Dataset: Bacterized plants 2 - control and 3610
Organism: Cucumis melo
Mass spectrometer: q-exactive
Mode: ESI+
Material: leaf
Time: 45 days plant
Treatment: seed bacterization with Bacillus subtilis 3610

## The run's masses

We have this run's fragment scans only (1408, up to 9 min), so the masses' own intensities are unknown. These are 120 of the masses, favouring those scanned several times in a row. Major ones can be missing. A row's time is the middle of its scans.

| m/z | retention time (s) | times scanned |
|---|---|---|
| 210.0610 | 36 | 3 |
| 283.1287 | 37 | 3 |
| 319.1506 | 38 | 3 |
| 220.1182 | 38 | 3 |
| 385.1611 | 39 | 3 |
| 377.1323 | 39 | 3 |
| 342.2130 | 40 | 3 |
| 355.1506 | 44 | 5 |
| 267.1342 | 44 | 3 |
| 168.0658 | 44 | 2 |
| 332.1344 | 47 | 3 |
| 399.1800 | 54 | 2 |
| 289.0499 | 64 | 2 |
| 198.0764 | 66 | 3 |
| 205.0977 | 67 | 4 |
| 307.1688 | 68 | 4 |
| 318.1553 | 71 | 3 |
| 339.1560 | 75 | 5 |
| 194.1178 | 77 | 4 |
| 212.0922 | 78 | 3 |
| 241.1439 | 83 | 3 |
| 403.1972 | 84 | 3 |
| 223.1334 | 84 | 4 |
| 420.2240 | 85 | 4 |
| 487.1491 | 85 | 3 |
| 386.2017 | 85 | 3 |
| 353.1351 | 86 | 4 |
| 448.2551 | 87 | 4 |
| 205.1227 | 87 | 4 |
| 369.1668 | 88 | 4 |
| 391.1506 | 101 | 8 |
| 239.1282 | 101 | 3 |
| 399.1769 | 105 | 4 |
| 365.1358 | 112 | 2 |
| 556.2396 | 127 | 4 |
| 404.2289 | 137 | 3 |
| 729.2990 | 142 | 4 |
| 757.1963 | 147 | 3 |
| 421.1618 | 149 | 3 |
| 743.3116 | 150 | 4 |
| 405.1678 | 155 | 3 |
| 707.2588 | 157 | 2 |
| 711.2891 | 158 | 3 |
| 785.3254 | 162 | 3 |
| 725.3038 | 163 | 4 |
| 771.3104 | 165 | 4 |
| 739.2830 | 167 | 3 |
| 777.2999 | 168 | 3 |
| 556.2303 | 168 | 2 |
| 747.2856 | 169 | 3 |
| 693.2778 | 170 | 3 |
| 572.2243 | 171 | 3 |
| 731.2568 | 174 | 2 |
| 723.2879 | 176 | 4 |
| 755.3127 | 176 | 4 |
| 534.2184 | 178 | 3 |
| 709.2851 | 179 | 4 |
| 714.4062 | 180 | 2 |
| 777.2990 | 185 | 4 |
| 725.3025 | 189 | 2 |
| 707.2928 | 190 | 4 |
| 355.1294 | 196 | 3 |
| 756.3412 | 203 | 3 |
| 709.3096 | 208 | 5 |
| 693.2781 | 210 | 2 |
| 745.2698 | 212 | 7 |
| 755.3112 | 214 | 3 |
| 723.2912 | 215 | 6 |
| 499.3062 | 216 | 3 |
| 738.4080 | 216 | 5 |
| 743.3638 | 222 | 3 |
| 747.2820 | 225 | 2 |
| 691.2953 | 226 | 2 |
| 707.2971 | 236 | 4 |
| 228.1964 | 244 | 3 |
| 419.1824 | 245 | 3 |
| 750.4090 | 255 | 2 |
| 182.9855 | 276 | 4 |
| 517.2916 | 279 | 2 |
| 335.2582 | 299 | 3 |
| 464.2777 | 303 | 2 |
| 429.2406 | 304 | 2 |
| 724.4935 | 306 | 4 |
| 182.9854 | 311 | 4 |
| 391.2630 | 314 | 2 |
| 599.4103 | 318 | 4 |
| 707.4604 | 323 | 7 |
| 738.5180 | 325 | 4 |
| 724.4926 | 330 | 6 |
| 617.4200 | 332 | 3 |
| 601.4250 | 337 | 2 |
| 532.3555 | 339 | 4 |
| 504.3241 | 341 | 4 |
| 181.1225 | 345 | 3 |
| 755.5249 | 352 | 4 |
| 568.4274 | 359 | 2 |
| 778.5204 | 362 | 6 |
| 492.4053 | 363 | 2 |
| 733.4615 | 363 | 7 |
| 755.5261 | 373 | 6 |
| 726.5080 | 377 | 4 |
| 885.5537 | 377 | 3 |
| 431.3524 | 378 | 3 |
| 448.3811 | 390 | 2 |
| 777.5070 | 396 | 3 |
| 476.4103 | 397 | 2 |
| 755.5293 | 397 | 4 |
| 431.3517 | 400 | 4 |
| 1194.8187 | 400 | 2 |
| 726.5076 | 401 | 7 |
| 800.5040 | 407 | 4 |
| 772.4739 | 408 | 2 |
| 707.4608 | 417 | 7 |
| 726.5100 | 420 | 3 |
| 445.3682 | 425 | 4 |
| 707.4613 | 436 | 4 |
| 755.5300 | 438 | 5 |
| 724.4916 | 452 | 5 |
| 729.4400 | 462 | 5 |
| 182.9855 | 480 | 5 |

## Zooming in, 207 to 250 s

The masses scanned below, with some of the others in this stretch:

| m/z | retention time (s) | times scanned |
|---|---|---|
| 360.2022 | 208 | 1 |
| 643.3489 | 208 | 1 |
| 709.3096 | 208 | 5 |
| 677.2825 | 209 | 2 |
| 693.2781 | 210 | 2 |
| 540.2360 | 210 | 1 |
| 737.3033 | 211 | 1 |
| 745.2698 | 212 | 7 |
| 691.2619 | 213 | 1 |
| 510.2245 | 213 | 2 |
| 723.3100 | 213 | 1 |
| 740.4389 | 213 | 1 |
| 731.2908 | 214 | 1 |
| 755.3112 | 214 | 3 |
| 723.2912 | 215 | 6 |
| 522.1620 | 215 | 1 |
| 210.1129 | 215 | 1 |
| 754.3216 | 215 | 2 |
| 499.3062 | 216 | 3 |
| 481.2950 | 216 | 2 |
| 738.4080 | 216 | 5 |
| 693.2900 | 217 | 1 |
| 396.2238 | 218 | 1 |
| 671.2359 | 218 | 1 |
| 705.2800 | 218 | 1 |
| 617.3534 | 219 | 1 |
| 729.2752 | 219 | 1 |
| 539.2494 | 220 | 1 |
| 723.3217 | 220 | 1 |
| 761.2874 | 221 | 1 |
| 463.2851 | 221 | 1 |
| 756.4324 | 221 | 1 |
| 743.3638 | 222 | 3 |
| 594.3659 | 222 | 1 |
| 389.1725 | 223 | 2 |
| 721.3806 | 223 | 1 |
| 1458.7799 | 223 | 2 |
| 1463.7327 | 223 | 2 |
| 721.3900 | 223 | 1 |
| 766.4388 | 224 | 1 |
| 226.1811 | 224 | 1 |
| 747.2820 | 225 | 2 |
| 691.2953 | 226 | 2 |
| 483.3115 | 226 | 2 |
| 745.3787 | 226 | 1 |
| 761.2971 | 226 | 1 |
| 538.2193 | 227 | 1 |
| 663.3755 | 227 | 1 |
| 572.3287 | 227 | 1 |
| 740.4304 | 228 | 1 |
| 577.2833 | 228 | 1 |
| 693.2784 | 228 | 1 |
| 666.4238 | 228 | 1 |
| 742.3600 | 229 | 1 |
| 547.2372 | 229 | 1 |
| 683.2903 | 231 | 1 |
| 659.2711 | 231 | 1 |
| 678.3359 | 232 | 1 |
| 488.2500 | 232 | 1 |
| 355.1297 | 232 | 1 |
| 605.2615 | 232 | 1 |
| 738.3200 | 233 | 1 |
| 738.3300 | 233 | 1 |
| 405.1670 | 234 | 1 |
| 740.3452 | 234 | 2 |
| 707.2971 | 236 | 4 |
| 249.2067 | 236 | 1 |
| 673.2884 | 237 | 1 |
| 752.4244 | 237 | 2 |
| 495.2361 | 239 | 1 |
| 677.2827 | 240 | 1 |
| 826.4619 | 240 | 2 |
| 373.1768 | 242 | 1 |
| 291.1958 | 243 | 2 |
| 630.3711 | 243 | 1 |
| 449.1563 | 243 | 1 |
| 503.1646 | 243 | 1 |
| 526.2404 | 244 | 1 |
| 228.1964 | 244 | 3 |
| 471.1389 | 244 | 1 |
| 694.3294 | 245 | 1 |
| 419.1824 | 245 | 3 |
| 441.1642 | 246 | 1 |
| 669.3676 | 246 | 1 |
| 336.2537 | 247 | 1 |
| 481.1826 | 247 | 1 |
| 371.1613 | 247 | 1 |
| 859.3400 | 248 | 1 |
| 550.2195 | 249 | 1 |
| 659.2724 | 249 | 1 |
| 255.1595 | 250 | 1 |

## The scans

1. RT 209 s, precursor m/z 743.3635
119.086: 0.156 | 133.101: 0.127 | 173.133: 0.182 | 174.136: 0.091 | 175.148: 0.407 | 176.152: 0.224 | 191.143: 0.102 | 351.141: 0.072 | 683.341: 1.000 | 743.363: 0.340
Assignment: C38H56NaO13+; most likely C38H56O13 as [M+Na]+. No structure assigned. This scan alone may not settle the call. Confidence 0.74.
Peaks: 743.363 precursor; 683.341 C36H52NaO11+ loss of C2H4O2; 351.141 C16H24NaO7+; 191.143 C13H19O+; 175.148 C13H19+; 173.133 C13H17+; 133.101 C10H13+; 119.086 C9H11+

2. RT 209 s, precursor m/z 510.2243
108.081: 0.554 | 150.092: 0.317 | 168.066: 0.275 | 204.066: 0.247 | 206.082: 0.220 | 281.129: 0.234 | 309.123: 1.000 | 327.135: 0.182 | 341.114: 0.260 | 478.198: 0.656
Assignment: Best ion formula, uncertain: C27H32N3O7+. Confidence 0.85.
Peaks: 478.198 C26H28N3O6+ loss of CH4O; 341.114 C18H17N2O5+; 327.135 C18H19N2O4+; 309.123 C18H17N2O3+; 281.129 C17H17N2O2+; 206.082 C11H12NO3+; 204.066 C11H10NO3+; 168.066 C8H10NO3+; 150.092 C9H12NO+; 108.081 C7H10N+

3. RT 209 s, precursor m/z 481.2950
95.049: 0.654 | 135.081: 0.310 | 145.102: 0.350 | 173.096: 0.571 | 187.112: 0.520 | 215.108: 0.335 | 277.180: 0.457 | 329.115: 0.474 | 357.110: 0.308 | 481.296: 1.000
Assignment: The ion is C30H41O5+. May be an in-source fragment. Confidence 0.99.
Peaks: 481.296 precursor; 277.180 C17H25O3+; 215.108 C14H15O2+; 187.112 C13H15O+; 173.096 C12H13O+; 145.102 C11H13+; 135.081 C9H11O+; 95.049 C6H7O+

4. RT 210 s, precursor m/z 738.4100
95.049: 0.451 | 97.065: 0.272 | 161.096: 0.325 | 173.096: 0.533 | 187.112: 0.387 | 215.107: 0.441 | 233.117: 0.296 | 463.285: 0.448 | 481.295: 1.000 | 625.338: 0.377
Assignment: [M+NH4]+ of C38H56O13; a weak lead is Cucurbitacin B 2-O-beta-D-glucoside, CC(=O)OC(C)(C)C=CC(=O)C(C)(O)C1C(O)CC2(C)C3CC=C4C(CC(OC5OC(CO)C(O)C(O)C5O)C(=O)C4(C)C)C3(C)C(=O)CC12C or something close to it. This scan alone may not settle the call. Confidence 0.56.
Peaks: 625.338 C36H49O9+; 481.295 C30H41O5+; 233.117 C14H17O3+; 215.107 C14H15O2+; 187.112 C13H15O+; 173.096 C12H13O+; 161.096 C11H13O+; 97.065 C6H9O+; 95.049 C6H7O+

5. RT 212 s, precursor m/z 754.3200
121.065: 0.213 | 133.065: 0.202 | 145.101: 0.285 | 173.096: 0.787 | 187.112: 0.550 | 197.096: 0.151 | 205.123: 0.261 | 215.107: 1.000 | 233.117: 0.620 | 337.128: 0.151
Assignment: Fragments with one fitting formula: 145.101 C11H13+, 121.065 C8H9O+.

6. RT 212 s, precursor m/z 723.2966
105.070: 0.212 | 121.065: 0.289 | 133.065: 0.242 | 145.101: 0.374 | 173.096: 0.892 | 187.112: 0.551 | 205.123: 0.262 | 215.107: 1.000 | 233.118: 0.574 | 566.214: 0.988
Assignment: Fragments with one fitting formula: 145.101 C11H13+, 121.065 C8H9O+, 105.070 C8H9+.

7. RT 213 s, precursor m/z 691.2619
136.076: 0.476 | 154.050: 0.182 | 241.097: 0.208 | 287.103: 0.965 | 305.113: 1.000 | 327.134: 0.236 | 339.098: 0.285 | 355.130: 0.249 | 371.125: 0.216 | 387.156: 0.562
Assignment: Best ion formula, uncertain: C35H39N4O11+. This ion alone may not settle the call. Confidence 0.52.
Peaks: 387.156 C20H23N2O6+; 371.125 C19H19N2O6+; 355.130 C19H19N2O5+; 339.098 C18H15N2O5+; 327.134 C18H19N2O4+; 305.113 C15H17N2O5+; 287.103 C15H15N2O4+; 241.097 C14H13N2O2+; 154.050 C7H8NO3+; 136.076 C8H10NO+

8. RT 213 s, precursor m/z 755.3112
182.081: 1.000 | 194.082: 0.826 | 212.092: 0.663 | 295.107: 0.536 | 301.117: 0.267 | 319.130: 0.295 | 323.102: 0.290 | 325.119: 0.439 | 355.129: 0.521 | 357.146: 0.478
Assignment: Unknown.

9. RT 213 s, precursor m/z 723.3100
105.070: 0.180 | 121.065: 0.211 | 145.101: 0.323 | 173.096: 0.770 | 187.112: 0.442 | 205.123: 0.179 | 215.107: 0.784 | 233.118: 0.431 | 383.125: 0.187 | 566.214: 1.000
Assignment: Fragments with one fitting formula: 145.101 C11H13+, 121.065 C8H9O+, 105.070 C8H9+.

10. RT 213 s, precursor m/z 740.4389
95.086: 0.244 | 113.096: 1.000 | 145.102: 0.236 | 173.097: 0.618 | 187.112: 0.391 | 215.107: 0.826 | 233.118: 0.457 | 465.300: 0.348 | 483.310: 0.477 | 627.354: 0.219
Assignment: Fragments with one fitting formula: 145.102 C11H13+, 113.096 C7H13O+, 95.086 C7H11+. Tentative formulas, best first: C42H62NO10+, score 0.27.

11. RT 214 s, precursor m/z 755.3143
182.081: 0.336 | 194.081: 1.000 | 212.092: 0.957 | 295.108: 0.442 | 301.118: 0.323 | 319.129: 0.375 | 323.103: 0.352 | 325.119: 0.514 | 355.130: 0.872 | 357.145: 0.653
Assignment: Tentative formulas, best first: C37H47N4O13+, score 0.10.

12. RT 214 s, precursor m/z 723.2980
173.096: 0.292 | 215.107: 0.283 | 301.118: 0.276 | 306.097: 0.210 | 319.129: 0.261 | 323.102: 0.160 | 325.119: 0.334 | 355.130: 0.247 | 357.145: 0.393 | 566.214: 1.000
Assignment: Tentative formulas, best first: C34H47N2O15+, score 0.20.

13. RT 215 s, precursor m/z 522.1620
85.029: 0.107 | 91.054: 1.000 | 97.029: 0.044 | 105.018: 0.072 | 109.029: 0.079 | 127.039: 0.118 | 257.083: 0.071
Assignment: Tentative formulas, best first: C24H28NO12+, score 0.88. The first would be C24H24O12 as [M+NH4]+. Assuming C24H28NO12+: assigned product ions: 127.039 C6H7O3+, 109.029 C6H5O2+, 105.018 C3H5O4+, 97.029 C5H5O2+, 91.054 C7H7+, 85.029 C4H5O2+.

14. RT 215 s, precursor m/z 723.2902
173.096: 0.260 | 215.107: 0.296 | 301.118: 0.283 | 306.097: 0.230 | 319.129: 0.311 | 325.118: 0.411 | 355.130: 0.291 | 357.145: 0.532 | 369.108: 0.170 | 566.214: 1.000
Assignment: Unassigned.

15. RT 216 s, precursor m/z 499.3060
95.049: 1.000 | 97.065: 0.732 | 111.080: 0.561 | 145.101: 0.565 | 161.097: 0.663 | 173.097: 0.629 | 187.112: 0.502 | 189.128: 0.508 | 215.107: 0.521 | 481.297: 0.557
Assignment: The ion is C30H43O6+. Confidence 1.00. Likely class: Steroids and steroid derivatives.
Peaks: 215.107 C14H15O2+; 189.128 C13H17O+; 187.112 C13H15O+; 173.097 C12H13O+; 161.097 C11H13O+; 145.101 C11H13+; 111.080 C7H11O+; 97.065 C6H9O+; 95.049 C6H7O+

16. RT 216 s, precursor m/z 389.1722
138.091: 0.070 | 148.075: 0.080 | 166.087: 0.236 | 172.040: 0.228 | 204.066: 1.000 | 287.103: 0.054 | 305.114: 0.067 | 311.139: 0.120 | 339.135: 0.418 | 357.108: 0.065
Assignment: Best ion formula, uncertain: C20H25N2O6+. Confidence 0.65.
Peaks: 339.135 C19H19N2O4+; 311.139 C18H19N2O3+ loss of C2H6O3; 305.114 C15H17N2O5+ loss of C5H8O; 287.103 C15H15N2O4+; 204.066 C11H10NO3+; 172.040 C10H6NO2+; 166.087 C9H12NO2+; 148.075 C9H10NO+; 138.091 C8H12NO+

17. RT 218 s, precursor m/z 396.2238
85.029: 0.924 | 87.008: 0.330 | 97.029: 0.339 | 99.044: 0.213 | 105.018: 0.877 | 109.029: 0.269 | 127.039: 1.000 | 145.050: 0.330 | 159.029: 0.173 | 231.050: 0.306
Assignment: C17H34NO9+; most likely C17H30O9 as [M+NH4]+. No structure assigned. Confidence 1.00. Likely class: Fatty Acyls.
Peaks: 159.029 C6H7O5+; 145.050 C6H9O4+; 127.039 C6H7O3+; 109.029 C6H5O2+; 105.018 C3H5O4+; 99.044 C5H7O2+; 97.029 C5H5O2+; 87.008 C3H3O3+; 85.029 C4H5O2+
Chance of each structure for C17H30O9 [M+NH4]+: CCCCCCCCOC1OC(COC(=O)CC(=O)O)C(O)C(O)C1O (in silico) (0.17); other (0.83)

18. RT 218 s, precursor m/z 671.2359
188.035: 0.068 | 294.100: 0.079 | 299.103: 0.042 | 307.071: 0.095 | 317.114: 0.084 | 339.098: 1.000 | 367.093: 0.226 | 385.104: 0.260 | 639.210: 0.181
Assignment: Best ion formula, uncertain: C35H35N4O10+. Confidence 0.70.
Peaks: 639.210 C34H31N4O9+ loss of CH4O; 385.104 C19H17N2O7+; 367.093 C19H15N2O6+; 339.098 C18H15N2O5+; 317.114 C16H17N2O5+; 307.071 C17H11N2O4+; 299.103 C16H15N2O4+; 188.035 C10H6NO3+

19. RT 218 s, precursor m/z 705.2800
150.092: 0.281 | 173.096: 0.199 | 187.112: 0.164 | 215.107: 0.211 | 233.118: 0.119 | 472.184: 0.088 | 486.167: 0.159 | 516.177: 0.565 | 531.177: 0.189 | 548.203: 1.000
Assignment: Fragments with one fitting formula: 150.092 C9H12NO+.

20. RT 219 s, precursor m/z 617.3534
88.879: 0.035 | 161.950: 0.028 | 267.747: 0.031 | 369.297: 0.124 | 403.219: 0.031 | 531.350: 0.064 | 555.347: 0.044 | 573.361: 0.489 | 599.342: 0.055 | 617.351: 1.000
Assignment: C29H54NaO12+; most likely C29H54O12 as [M+Na]+. No structure assigned. Confidence 0.75.
Peaks: 617.351 precursor; 599.342 C29H52NaO11+ loss of H2O; 573.361 C28H54NaO10+ loss of CO2; 531.350 C26H52NaO9+ loss of C3H2O3; 403.219 C16H35O11+; 369.297 C20H42NaO4+

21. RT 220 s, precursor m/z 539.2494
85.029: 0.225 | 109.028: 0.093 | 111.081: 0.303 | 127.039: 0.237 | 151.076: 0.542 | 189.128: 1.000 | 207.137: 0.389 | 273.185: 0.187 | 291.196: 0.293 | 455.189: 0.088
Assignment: Fragments with one fitting formula: 151.076 C9H11O2+, 127.039 C6H7O3+, 111.081 C7H11O+, 109.028 C6H5O2+, 85.029 C4H5O2+.

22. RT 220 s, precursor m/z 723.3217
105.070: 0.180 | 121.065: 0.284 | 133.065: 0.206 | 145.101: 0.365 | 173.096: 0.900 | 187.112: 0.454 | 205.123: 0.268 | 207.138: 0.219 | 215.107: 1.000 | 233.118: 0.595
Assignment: Fragments with one fitting formula: 145.101 C11H13+, 121.065 C8H9O+, 105.070 C8H9+.

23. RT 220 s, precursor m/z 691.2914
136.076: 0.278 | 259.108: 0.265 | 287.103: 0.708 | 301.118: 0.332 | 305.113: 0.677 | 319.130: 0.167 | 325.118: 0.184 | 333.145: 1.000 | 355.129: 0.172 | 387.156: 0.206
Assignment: Fragments with one fitting formula: 136.076 C8H10NO+. Often a marker: 136.076 (tyrosine immonium); isomers are possible.

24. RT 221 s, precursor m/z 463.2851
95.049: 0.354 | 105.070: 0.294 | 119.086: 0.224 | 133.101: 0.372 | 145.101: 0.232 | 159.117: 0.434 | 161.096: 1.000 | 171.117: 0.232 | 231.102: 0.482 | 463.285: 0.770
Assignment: The ion is C30H39O4+. Confidence 0.90.
Peaks: 463.285 precursor; 231.102 C14H15O3+; 171.117 C13H15+; 161.096 C11H13O+; 159.117 C12H15+; 145.101 C11H13+; 133.101 C10H13+; 119.086 C9H11+; 105.070 C8H9+; 95.049 C6H7O+

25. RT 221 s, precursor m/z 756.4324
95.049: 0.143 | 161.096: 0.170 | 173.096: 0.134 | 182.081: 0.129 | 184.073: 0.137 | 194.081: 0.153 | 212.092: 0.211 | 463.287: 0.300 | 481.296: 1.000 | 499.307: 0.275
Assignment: Tentative formulas, best first: C42H62NO11+, score 0.51. The first would be C42H61NO11 as [M+H]+. Assuming C42H62NO11+: fragment formulas: 499.307 C30H43O6+, 481.296 C30H41O5+, 463.287 C30H39O4+, 212.092 C10H14NO4+, 194.081 C10H12NO3+, 182.081 C9H12NO3+, 173.096 C12H13O+, 161.096 C11H13O+, 95.049 C6H7O+.

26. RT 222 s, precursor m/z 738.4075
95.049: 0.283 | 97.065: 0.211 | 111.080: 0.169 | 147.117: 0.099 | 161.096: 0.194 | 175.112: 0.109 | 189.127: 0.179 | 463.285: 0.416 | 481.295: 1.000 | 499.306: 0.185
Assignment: [M+NH4]+, C38H56O13, CC(=O)OC(C)(C)C=CC(=O)C(C)(O)C1C(O)CC2(C)C3CC=C4C(CC(OC5OC(CO)C(O)C(O)C5O)C(=O)C4(C)C)C3(C)C(=O)CC12C, Cucurbitacin B 2-O-beta-D-glucoside [level 2] A positional isomer or stereoisomer could give the same spectrum.
Peaks: 481.295 C30H41O5+; 189.127 C13H17O+; 175.112 C12H15O+; 161.096 C11H13O+; 147.117 C11H15+; 111.080 C7H11O+; 97.065 C6H9O+; 95.049 C6H7O+

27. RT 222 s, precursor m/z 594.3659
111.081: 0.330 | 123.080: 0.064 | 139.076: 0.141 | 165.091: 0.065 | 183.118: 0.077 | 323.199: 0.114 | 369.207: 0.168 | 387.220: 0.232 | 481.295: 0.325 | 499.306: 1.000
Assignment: [M+NH4]+ of C32H48O9; a weak lead is CC(=O)OC(C)(C)C=CC(=O)C(C)(O)C1C(O)CC2(C)C3C(O)C=C4C(CC(O)C(O)C4(C)C)C3(C)C(=O)CC12C or something close to it. Confidence 0.50. Likely class: Steroids and steroid derivatives.
Peaks: 499.306 C30H43O6+; 481.295 C30H41O5+; 183.118 C14H15+; 165.091 C10H13O2+; 139.076 C8H11O2+; 123.080 C8H11O+; 111.081 C7H11O+
Chance of each structure for C32H48O9 [M+NH4]+: CC(=O)OC(C)(C)C=CC(=O)C(C)(O)C1C(O)CC2(C)C3C(O)C=C4C(CC(O)C(O)C4(C)C)C3(C)C(=O)CC12C (0.34); CC(=O)OC1C(C(C)(O)C(=O)C=CC(C)(C)O)C2(C)CC(=O)C3(C)C4CC(O)C(O)C(C)(C)C4=CCC3C2(C)C1O (0.05); CC(=O)OC(C)(C)C=CC(=O)C(C)(O)C1C(O)CC2(C)C3CC=C(C(C)C)C(CC(=O)CO)C3(CO)C(=O)CC12C (0.04); CC(=O)OC1C(O)C(C(C)(O)C(=O)C=CC(C)(C)O)C2(C)CC(=O)C3(C)C4CC(O)C(O)C(C)(C)C4=CCC3C12C (0.04); other (0.53)

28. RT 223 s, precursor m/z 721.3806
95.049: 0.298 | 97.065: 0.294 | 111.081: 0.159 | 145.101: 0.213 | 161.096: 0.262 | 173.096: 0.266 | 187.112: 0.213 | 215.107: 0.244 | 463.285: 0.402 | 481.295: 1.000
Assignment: This mass peaks at the same time as that of scan 1, and together they fit one molecule, C38H56O13, as [M+Na]+ there and [M+H]+ here. Tentative: Cucurbitacin B 2-O-beta-D-glucoside (C38H56O13, [M+H]+), CC(=O)OC(C)(C)C=CC(=O)C(C)(O)C1C(O)CC2(C)C3CC=C4C(CC(OC5OC(CO)C(O)C(O)C5O)C(=O)C4(C)C)C3(C)C(=O)CC12C, or a close isomer. Belongs to Steroids and steroid derivatives.
Peaks: 481.295 C30H41O5+; 463.285 C30H39O4+; 187.112 C13H15O+; 173.096 C12H13O+; 161.096 C11H13O+; 145.101 C11H13+; 111.081 C7H11O+; 97.065 C6H9O+; 95.049 C6H7O+

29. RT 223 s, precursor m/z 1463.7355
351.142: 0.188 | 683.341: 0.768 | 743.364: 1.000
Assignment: Elutes with scan 28, and the two masses fit one molecule, C38H56O13, as [M+H]+ there and [2M+Na]+ here. The ion is then C76H112NaO26+.

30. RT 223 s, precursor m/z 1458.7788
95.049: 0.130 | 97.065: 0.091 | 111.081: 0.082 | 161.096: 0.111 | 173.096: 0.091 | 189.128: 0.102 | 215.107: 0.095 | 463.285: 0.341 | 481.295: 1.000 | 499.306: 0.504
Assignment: Appears at about the same time as scan 28, and together they fit one molecule, C38H56O13, as [M+H]+ there and [2M+NH4]+ here. [2M+NH4]+ of C38H56O13; a weak lead is Cucurbitacin B 2-O-beta-D-glucoside, CC(=O)OC(C)(C)C=CC(=O)C(C)(O)C1C(O)CC2(C)C3CC=C4C(CC(OC5OC(CO)C(O)C(O)C5O)C(=O)C4(C)C)C3(C)C(=O)CC12C or something close to it. Confidence 0.67. Likely class: Steroids and steroid derivatives. This ion alone may not settle the call.
Peaks: 499.306 C30H43O6+; 481.295 C30H41O5+; 463.285 C30H39O4+; 215.107 C14H15O2+; 189.128 C13H17O+; 173.096 C12H13O+; 161.096 C11H13O+; 111.081 C7H11O+; 97.065 C6H9O+; 95.049 C6H7O+

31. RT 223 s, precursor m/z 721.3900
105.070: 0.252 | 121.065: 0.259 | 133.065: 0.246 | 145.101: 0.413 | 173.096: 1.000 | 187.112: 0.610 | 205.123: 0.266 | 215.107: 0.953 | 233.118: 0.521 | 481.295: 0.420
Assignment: Fragments with one fitting formula: 145.101 C11H13+, 121.065 C8H9O+, 105.070 C8H9+. Tentative formulas, best first: C49H53O5+, score 0.13.

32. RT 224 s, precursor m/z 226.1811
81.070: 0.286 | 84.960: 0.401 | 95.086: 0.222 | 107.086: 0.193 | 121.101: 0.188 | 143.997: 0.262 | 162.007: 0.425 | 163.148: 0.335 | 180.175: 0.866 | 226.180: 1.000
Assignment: Best ion formula, uncertain: C13H24NO2+. Confidence 0.80.
Peaks: 226.180 precursor; 180.175 C12H22N+ loss of CH2O2; 163.148 C12H19+ loss of CH5NO2; 121.101 C9H13+; 107.086 C8H11+; 95.086 C7H11+; 81.070 C6H9+

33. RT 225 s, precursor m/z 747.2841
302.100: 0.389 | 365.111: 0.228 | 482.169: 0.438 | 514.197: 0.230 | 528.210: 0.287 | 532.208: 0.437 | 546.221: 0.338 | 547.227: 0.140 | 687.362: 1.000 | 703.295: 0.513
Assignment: Mass differences fit CO2 to 703.295.

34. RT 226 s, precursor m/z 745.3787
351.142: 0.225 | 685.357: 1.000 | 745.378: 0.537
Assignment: C38H58NaO13+; most likely C38H58O13 as [M+Na]+. No structure assigned. Confidence 0.74.
Peaks: 745.378 precursor; 685.357 C36H54NaO11+ loss of C2H4O2; 351.142 C16H24NaO7+
Chance of each structure for C38H58O13 [M+Na]+: Arvenin II, CC(=O)OC(C)(C)CCC(=O)C(C)(O)C1C(O)CC2(C)C3CC=C4C(CC(OC5OC(CO)C(O)C(O)C5O)C(=O)C4(C)C)C3(C)C(=O)CC12C (0.17); other (0.83)

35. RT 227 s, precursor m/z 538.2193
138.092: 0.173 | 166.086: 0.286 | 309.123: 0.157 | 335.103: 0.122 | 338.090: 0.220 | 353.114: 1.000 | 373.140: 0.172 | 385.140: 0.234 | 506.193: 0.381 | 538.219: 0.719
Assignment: C28H32N3O8+; most likely C28H31N3O8 as [M+H]+. No structure assigned. Confidence 0.82.
Peaks: 538.219 precursor; 506.193 C27H28N3O7+ loss of CH4O; 385.140 C20H21N2O6+; 373.140 C19H21N2O6+; 353.114 C19H17N2O5+; 338.090 C18H14N2O5+•; 335.103 C19H15N2O4+; 309.123 C18H17N2O3+; 166.086 C9H12NO2+; 138.092 C8H12NO+

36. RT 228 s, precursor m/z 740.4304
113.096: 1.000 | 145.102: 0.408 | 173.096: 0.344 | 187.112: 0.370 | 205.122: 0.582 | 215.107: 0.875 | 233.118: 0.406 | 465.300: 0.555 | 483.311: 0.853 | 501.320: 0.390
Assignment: Fragments with one fitting formula: 145.102 C11H13+, 113.096 C7H13O+.

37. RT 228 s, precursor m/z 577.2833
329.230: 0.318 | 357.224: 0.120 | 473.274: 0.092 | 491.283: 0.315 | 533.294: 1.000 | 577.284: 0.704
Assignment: C25H46NaO13+; most likely C25H46O13 as [M+Na]+. No structure assigned. Confidence 0.76.
Peaks: 577.284 precursor; 533.294 C24H46NaO11+ loss of CO2; 491.283 C22H44NaO10+ loss of C3H2O3; 357.224 C17H34NaO6+; 329.230 C16H34NaO5+

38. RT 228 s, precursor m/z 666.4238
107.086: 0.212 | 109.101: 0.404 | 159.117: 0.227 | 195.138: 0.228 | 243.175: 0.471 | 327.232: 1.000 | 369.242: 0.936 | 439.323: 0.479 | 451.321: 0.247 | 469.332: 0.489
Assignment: C36H60NO10+; most likely C36H56O10 as [M+NH4]+. No structure assigned. Confidence 0.91.
Peaks: 469.332 C30H45O4+; 439.323 C29H43O3+; 369.242 C24H33O3+; 327.232 C22H31O2+; 243.175 C17H23O+; 195.138 C12H19O2+; 159.117 C12H15+; 109.101 C8H13+; 107.086 C8H11+

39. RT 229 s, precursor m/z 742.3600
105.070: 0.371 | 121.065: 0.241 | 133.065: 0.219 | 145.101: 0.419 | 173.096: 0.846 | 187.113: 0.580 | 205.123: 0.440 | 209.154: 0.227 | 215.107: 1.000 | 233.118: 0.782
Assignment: Fragments with one fitting formula: 145.101 C11H13+, 121.065 C8H9O+, 105.070 C8H9+. Tentative formulas, best first: C43H52NO10+, score 0.45.

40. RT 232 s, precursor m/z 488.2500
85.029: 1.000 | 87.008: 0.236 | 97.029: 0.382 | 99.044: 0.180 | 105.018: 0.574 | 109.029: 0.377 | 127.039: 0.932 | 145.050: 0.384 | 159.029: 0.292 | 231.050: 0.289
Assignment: C23H38NO10+; most likely C23H34O10 as [M+NH4]+. No structure assigned. Confidence 0.90.
Peaks: 231.050 C9H11O7+; 159.029 C6H7O5+; 145.050 C6H9O4+; 127.039 C6H7O3+; 109.029 C6H5O2+; 105.018 C3H5O4+; 99.044 C5H7O2+; 97.029 C5H5O2+; 87.008 C3H3O3+; 85.029 C4H5O2+
Chance of each structure for C23H34O10 [M+NH4]+: CC(C)(C)c1cc(OC2OC(COC(=O)CC(=O)O)C(O)C(O)C2O)cc(C(C)(C)C)c1O (in silico) (0.10); other (0.90)

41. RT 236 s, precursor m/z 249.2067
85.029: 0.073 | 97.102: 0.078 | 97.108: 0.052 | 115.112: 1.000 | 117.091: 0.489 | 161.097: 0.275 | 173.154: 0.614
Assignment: C13H29O4+; most likely C13H28O4 as [M+H]+. No structure assigned. Confidence 0.97. Likely class: Organooxygen compounds.
Peaks: 173.154 C10H21O2+ loss of C3H8O2; 117.091 C6H13O2+; 115.112 C7H15O+; 97.102 C7H13+; 85.029 C4H5O2+

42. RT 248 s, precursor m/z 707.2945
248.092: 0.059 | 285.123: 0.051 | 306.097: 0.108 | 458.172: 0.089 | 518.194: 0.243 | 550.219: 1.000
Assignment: Tentative formulas, best first: C37H47N4O6S2+, score 0.39.

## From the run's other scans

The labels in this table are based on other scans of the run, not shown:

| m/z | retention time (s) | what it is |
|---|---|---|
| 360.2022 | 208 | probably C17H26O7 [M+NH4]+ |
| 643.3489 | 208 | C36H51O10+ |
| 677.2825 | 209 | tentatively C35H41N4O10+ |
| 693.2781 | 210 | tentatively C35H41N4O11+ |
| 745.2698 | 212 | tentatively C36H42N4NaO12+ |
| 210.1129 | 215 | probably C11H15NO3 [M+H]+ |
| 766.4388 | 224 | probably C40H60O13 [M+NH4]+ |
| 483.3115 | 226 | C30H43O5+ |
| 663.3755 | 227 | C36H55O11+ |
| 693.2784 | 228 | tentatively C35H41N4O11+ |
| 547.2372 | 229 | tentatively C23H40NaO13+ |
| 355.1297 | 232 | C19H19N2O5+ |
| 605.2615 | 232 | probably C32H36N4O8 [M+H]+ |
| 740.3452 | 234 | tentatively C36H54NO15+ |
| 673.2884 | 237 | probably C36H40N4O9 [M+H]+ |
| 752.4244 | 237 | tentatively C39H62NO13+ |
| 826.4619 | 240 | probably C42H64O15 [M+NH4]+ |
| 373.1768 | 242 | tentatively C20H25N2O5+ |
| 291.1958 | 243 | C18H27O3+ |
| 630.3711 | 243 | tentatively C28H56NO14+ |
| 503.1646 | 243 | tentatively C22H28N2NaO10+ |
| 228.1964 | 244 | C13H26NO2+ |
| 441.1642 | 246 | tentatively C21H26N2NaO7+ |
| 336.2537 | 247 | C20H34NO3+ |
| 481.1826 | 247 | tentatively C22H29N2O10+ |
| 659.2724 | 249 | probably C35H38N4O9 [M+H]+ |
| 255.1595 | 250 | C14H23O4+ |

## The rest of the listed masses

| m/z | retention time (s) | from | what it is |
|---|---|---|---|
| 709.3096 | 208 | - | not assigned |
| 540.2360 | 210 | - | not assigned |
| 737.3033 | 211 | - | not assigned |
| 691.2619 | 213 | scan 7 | tentatively C35H39N4O11+ |
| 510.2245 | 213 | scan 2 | tentatively C27H32N3O7+ |
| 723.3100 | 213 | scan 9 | not assigned |
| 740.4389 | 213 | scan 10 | not assigned |
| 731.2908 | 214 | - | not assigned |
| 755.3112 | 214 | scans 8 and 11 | not assigned |
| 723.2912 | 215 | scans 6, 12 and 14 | not assigned |
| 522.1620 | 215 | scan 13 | not assigned |
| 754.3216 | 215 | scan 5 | not assigned |
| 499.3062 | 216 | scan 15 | C30H43O6+ |
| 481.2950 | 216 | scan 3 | C30H41O5+ |
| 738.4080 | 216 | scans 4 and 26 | putatively Cucurbitacin B 2-O-beta-D-glucoside or an isomer, C38H56O13 [M+NH4]+ |
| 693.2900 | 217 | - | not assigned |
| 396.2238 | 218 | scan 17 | probably C17H30O9 [M+NH4]+ |
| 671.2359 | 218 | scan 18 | tentatively C35H35N4O10+ |
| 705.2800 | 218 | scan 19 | not assigned |
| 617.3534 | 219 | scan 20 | probably C29H54O12 [M+Na]+ |
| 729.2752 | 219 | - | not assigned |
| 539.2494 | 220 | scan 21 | not assigned |
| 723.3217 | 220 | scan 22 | not assigned |
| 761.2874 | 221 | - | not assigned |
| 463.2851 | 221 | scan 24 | C30H39O4+ |
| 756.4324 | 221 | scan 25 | not assigned |
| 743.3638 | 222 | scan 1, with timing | probably [M+Na]+ of the molecule that gives 721.3806 (tentatively Cucurbitacin B 2-O-beta-D-glucoside or an isomer) |
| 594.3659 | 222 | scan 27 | tentatively CC(=O)OC(C)(C)C=CC(=O)C(C)(O)C1C(O)CC2(C)C3C(O)C=C4C(CC(O)C(O)C4(C)C)C3(C)C(=O)CC12C or an isomer, C32H48O9 [M+NH4]+ |
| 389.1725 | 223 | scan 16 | tentatively C20H25N2O6+ |
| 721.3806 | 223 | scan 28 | tentatively Cucurbitacin B 2-O-beta-D-glucoside or an isomer, C38H56O13 [M+H]+ |
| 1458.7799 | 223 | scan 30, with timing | probably [2M+NH4]+ of the molecule that gives 721.3806 (tentatively Cucurbitacin B 2-O-beta-D-glucoside or an isomer) |
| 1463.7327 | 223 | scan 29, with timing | probably [2M+Na]+ of the molecule that gives 721.3806 (tentatively Cucurbitacin B 2-O-beta-D-glucoside or an isomer) |
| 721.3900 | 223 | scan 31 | not assigned |
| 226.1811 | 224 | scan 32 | tentatively C13H24NO2+ |
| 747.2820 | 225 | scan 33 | not assigned |
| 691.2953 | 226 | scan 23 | not assigned |
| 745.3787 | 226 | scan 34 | probably C38H58O13 [M+Na]+ |
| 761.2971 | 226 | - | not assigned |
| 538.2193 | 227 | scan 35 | probably C28H31N3O8 [M+H]+ |
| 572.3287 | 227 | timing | probably [M+NH4]+ of the molecule that gives 577.2833 (C25H46O13) |
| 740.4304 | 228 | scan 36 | not assigned |
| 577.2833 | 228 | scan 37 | probably C25H46O13 [M+Na]+ |
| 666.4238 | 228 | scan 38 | probably C36H56O10 [M+NH4]+ |
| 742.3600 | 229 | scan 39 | not assigned |
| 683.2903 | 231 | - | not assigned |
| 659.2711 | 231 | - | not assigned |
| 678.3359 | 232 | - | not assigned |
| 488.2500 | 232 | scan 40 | probably C23H34O10 [M+NH4]+ |
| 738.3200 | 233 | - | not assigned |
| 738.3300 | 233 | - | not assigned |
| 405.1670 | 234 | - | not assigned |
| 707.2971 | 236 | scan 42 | not assigned |
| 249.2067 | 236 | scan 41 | probably C13H28O4 [M+H]+ |
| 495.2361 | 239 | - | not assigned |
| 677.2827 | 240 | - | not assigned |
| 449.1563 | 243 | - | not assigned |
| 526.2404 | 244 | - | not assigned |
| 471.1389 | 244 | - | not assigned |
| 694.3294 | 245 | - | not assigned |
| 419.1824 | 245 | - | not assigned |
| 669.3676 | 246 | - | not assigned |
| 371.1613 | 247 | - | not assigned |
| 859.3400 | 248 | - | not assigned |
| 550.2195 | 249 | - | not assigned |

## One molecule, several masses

- At 223 s, 4 masses probably come from one molecule, tentatively Cucurbitacin B 2-O-beta-D-glucoside or an isomer (C38H56O13): 721.3806 [M+H]+, 743.3638 [M+Na]+, 1463.7327 [2M+Na]+ and 1458.7799 [2M+NH4]+.
- At 228 s, 2 masses probably come from one molecule, C25H46O13: 577.2833 [M+Na]+ and 572.3287 [M+NH4]+.